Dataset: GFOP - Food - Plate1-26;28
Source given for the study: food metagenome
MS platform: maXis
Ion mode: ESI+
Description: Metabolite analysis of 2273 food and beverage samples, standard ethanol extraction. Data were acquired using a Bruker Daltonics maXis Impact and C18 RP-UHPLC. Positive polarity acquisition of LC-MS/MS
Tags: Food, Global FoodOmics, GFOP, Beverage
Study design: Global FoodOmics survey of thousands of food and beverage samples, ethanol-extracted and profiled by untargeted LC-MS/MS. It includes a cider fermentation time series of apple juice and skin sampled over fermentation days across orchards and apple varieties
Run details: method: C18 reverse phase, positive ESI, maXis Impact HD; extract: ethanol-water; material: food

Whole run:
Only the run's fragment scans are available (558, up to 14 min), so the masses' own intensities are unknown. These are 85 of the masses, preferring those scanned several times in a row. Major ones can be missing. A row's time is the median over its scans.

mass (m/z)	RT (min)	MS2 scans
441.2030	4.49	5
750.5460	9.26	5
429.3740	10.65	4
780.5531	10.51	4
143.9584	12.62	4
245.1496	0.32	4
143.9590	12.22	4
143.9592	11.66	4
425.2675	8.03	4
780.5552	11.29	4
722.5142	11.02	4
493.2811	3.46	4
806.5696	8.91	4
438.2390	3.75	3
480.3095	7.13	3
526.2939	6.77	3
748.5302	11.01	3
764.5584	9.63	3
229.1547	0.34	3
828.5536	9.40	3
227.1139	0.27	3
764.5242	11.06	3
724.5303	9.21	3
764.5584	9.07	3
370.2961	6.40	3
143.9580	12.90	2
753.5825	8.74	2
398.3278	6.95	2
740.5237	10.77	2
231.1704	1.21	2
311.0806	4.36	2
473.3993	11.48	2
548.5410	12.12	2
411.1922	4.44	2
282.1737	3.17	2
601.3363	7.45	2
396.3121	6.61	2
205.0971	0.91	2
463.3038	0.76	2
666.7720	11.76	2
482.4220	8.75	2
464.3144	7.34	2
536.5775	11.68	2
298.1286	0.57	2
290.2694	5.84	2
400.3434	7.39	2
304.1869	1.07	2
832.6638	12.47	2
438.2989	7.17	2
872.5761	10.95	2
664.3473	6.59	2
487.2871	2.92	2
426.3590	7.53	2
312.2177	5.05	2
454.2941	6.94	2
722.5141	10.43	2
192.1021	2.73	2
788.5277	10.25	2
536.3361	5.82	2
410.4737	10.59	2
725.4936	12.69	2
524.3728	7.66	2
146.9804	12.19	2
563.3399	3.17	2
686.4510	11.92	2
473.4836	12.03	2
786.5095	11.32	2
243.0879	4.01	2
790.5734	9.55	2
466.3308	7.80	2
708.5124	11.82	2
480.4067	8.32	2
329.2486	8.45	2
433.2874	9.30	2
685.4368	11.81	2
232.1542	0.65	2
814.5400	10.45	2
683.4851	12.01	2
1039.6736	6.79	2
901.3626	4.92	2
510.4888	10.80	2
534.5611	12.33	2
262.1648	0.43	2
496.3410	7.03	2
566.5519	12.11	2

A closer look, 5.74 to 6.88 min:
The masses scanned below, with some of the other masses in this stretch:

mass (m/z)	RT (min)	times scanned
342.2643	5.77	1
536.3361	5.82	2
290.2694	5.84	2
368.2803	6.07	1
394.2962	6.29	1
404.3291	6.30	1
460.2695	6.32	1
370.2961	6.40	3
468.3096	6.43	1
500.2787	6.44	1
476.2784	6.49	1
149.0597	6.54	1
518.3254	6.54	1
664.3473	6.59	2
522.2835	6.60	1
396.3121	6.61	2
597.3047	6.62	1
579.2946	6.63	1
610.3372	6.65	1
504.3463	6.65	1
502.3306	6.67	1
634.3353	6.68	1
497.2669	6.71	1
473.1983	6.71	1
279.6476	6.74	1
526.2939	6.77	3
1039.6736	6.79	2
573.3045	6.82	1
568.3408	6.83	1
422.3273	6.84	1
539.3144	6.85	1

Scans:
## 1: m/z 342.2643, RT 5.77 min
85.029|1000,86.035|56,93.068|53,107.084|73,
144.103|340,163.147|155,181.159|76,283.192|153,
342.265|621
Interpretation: acylcarnitine; CAR 12:1; C19H35NO4; [M+H]+. The chain is known only by its carbons and double bonds.
Annotated peaks: 85.029: C4H5O2+; 144.103: C7H14NO2+; 181.159: C12H21O+; 283.192: C16H27O4+; 342.265: C19H36NO4+ (precursor)

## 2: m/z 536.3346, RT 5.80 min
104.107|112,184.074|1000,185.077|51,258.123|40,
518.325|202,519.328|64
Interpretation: Tentatively the lipid LPC 18:2;O (C26H50NO8P, [M+H]+). (p = 0.91).
Annotated peaks: 104.107: C5H14NO+; 184.074: C5H15NO4P+; 518.325: C26H49NO7P+

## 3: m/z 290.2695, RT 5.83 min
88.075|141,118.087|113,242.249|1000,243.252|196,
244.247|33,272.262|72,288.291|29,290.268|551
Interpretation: Tentative composition C16H36NO3+. (p = 0.50).
Annotated peaks: 88.075: C4H10NO+; 118.087: C5H12NO2+; 242.249: C15H32NO+; 290.268: C16H36NO3+ (precursor)
Ranked candidates for C16H36NO3 [M]+: dodecyl-hydroxy-bis(2-hydroxyethyl)azanium, CCCCCCCCCCCC[N+](O)(CCO)CCO: 0.43; not listed: 0.57

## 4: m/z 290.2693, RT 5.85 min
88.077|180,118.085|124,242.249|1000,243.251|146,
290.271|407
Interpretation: Likely formula C16H35NO3 ([M+H]+, ion C16H36NO3+). (p = 0.81). Likely class: Organonitrogen compounds.
Annotated peaks: 88.077: C4H10NO+; 242.249: C15H32NO+; 290.271: C16H36NO3+ (precursor)
Ranked candidates for C16H35NO3 [M+H]+: N,N-bis(2-hydroxyethyl)dodecan-1-amine oxide, CCCCCCCCCCCC[N+]([O-])(CCO)CCO: 0.46; not listed: 0.54

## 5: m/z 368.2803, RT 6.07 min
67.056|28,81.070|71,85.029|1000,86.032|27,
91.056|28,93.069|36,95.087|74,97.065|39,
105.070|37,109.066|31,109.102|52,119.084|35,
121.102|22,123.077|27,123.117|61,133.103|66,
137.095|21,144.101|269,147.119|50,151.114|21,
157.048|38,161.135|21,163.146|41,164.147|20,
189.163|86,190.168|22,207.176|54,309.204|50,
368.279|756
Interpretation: Tentative composition C21H38NO4+. This spectrum alone may not be enough to confirm it. (p = 0.66).
Annotated peaks: 81.070: C6H9+; 85.029: C4H5O2+; 123.117: C9H15+; 144.101: C7H14NO2+; 368.279: C21H38NO4+ (precursor)

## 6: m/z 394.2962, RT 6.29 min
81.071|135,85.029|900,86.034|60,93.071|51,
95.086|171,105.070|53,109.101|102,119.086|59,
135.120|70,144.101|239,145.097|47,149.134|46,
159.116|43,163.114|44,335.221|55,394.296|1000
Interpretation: acylcarnitine; CAR 16:3; C23H39NO4; [M+H]+. The chain is known only by its carbons and double bonds.
Annotated peaks: 81.071: C6H9+; 85.029: C4H5O2+; 93.071: C7H9+; 95.086: C7H11+; 105.070: C8H9+; 109.101: C8H13+; 119.086: C9H11+; 159.116: C12H15+; 335.221: C20H31O4+; 394.296: C23H40NO4+ (precursor)

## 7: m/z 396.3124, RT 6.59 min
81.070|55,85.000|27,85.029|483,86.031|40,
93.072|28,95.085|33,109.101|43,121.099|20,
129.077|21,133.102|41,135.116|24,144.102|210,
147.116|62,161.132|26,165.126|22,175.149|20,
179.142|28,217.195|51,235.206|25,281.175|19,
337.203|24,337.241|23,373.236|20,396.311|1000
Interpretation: The ion is C23H42NO4+. (p = 1.00). Likely class: Fatty Acyls.
Annotated peaks: 81.070: C6H9+; 85.029: C4H5O2+; 95.085: C7H11+; 109.101: C8H13+; 133.102: C10H13+; 135.116: C10H15+; 144.102: C7H14NO2+; 161.132: C12H17+; 175.149: C13H19+; 217.195: C16H25+; 235.206: C16H27O+; 281.175: C16H25O4+; 396.311: C23H42NO4+ (precursor)

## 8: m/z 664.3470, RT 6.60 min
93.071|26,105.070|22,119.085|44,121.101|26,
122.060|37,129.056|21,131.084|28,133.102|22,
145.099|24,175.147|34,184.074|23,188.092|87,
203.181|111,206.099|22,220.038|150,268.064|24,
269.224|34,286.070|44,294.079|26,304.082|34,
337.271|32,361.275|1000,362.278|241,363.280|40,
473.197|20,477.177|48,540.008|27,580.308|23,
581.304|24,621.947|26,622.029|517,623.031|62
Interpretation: Likely formula C31H54NO12P ([M+H]+, ion C31H55NO12P+). (p = 0.88).
Annotated peaks: 119.085: C9H11+; 188.092: C8H14NO4+; 203.181: C15H23+; 220.038: C7H11NO5P+; 286.070: C8H17NO8P+; 361.275: C23H37O3+
Ranked candidates for C31H54NO12P [M+H]+: CCCCCC=CCC=CCC=CCC=CCCCC(=O)OC(CO)COP(=O)(O)OCCNCC1(O)OCC(O)C(O)C1O (in silico): 0.15; CCCCCC=CCC=CCC=CCC=CCCCC(=O)OCC(O)COP(=O)(O)OCCNCC1(O)OCC(O)C(O)C1O (in silico): 0.06; not listed: 0.79

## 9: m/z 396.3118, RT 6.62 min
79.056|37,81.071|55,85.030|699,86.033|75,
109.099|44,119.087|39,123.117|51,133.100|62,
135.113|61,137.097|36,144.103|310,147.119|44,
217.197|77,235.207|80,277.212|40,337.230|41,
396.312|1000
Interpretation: The ion is C23H42NO4+. A better scan would help confirm this.

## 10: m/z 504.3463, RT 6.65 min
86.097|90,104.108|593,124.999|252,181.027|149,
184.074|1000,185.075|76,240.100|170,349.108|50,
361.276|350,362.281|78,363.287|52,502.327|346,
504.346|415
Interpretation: Tentatively the lipid LPC O-18:3 (C26H50NO6P, [M+H]+). (p = 0.53).
Annotated peaks: 86.097: C5H12N+; 104.108: C5H14NO+; 124.999: C2H6O4P+; 181.027: C5H10O5P+; 184.074: C5H15NO4P+; 240.100: C8H19NO5P+; 361.276: C23H37O3+; 504.346: C26H51NO6P+ (precursor)

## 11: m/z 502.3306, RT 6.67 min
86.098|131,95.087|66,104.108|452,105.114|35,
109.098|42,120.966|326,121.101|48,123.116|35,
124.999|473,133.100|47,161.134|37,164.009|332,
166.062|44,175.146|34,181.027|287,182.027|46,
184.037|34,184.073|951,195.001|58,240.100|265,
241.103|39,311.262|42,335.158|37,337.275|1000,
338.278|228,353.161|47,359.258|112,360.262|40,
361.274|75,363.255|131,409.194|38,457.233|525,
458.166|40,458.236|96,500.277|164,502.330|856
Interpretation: Tentatively the lipid LPC O-18:4 (C26H48NO6P, [M+H]+). (p = 0.65).
Annotated peaks: 95.087: C7H11+; 104.108: C5H14NO+; 121.101: C9H13+; 124.999: C2H6O4P+; 181.027: C5H10O5P+; 184.073: C5H15NO4P+; 240.100: C8H19NO5P+; 337.275: C21H37O3+; 359.258: C23H35O3+; 361.274: C23H37O3+; 502.330: C26H49NO6P+ (precursor)

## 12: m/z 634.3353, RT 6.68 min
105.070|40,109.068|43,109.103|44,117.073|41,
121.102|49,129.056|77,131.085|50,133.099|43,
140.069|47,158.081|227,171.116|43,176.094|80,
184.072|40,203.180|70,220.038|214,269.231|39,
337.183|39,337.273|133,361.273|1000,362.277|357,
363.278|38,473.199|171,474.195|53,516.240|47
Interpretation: Tentative composition C30H53NO11P+. (p = 0.54).
Annotated peaks: 121.102: C9H13+; 131.085: C10H11+; 158.081: C7H12NO3+; 171.116: C13H15+; 203.180: C15H23+; 220.038: C7H11NO5P+; 337.273: C21H37O3+; 361.273: C23H37O3+

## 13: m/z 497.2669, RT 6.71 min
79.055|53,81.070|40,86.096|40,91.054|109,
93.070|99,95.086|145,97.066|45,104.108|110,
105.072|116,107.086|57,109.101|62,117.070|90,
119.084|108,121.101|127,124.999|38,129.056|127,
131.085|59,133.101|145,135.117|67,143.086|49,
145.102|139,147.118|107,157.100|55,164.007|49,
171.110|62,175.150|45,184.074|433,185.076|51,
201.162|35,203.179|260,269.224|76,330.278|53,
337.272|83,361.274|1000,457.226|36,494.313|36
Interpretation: Fragments with one fitting formula: 147.118 C11H15+, 145.102 C11H13+, 135.117 C10H15+, 133.101 C10H13+, 121.101 C9H13+, 117.070 C9H9+, 109.101 C8H13+, 107.086 C8H11+, 104.108 C5H14NO+, 95.086 C7H11+, 93.070 C7H9+, 91.054 C7H7+, 79.055 C6H7+. No confident formula. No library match.

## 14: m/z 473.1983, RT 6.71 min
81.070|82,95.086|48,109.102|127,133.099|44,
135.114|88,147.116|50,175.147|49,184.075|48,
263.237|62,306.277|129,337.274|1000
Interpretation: Fragments with one fitting formula: 109.102 C8H13+, 81.070 C6H9+. No confident formula. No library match.

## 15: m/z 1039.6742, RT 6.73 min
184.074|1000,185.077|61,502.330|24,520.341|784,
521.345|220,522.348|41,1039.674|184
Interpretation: Tentative composition C52H101N2O14P2+.

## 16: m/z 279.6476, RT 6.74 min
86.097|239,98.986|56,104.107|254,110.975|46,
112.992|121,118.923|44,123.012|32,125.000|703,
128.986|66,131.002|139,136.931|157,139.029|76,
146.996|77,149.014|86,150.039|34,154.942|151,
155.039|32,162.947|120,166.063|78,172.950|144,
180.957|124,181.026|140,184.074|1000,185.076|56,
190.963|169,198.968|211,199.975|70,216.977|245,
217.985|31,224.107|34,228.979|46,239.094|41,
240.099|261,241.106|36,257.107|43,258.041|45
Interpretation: No confident formula. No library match.

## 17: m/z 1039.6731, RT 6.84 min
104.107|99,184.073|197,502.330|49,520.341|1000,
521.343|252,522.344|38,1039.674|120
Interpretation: Tentative composition C52H101N2O14P2+. Much of the strong signal is not assigned to this ion.

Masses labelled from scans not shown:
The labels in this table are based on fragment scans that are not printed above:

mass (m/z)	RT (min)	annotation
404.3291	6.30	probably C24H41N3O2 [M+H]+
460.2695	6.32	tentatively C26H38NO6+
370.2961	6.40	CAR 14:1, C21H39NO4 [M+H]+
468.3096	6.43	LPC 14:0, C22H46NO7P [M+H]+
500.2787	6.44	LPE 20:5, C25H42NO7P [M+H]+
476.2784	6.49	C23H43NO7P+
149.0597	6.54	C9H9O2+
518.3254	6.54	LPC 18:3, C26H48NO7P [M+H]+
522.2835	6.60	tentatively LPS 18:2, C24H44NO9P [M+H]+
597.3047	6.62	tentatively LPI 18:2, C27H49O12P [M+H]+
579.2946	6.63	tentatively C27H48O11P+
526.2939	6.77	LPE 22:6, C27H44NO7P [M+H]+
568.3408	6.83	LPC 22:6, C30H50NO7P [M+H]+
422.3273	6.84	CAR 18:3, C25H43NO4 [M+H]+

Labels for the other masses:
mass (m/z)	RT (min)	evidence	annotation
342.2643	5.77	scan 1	CAR 12:1, C19H35NO4 [M+H]+
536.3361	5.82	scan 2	tentatively LPC 18:2;O, C26H50NO8P [M+H]+
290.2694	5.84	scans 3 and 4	probably C16H35NO3 [M+H]+
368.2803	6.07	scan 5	tentatively C21H38NO4+
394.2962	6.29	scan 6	CAR 16:3, C23H39NO4 [M+H]+
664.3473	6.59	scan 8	probably C31H54NO12P [M+H]+
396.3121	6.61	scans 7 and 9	C23H42NO4+
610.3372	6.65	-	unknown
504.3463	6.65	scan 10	tentatively LPC O-18:3, C26H50NO6P [M+H]+
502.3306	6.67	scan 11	tentatively LPC O-18:4, C26H48NO6P [M+H]+
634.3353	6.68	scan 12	tentatively C30H53NO11P+
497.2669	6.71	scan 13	unknown
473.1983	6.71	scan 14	unknown
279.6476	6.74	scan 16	unknown
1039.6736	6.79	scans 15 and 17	tentatively C52H101N2O14P2+
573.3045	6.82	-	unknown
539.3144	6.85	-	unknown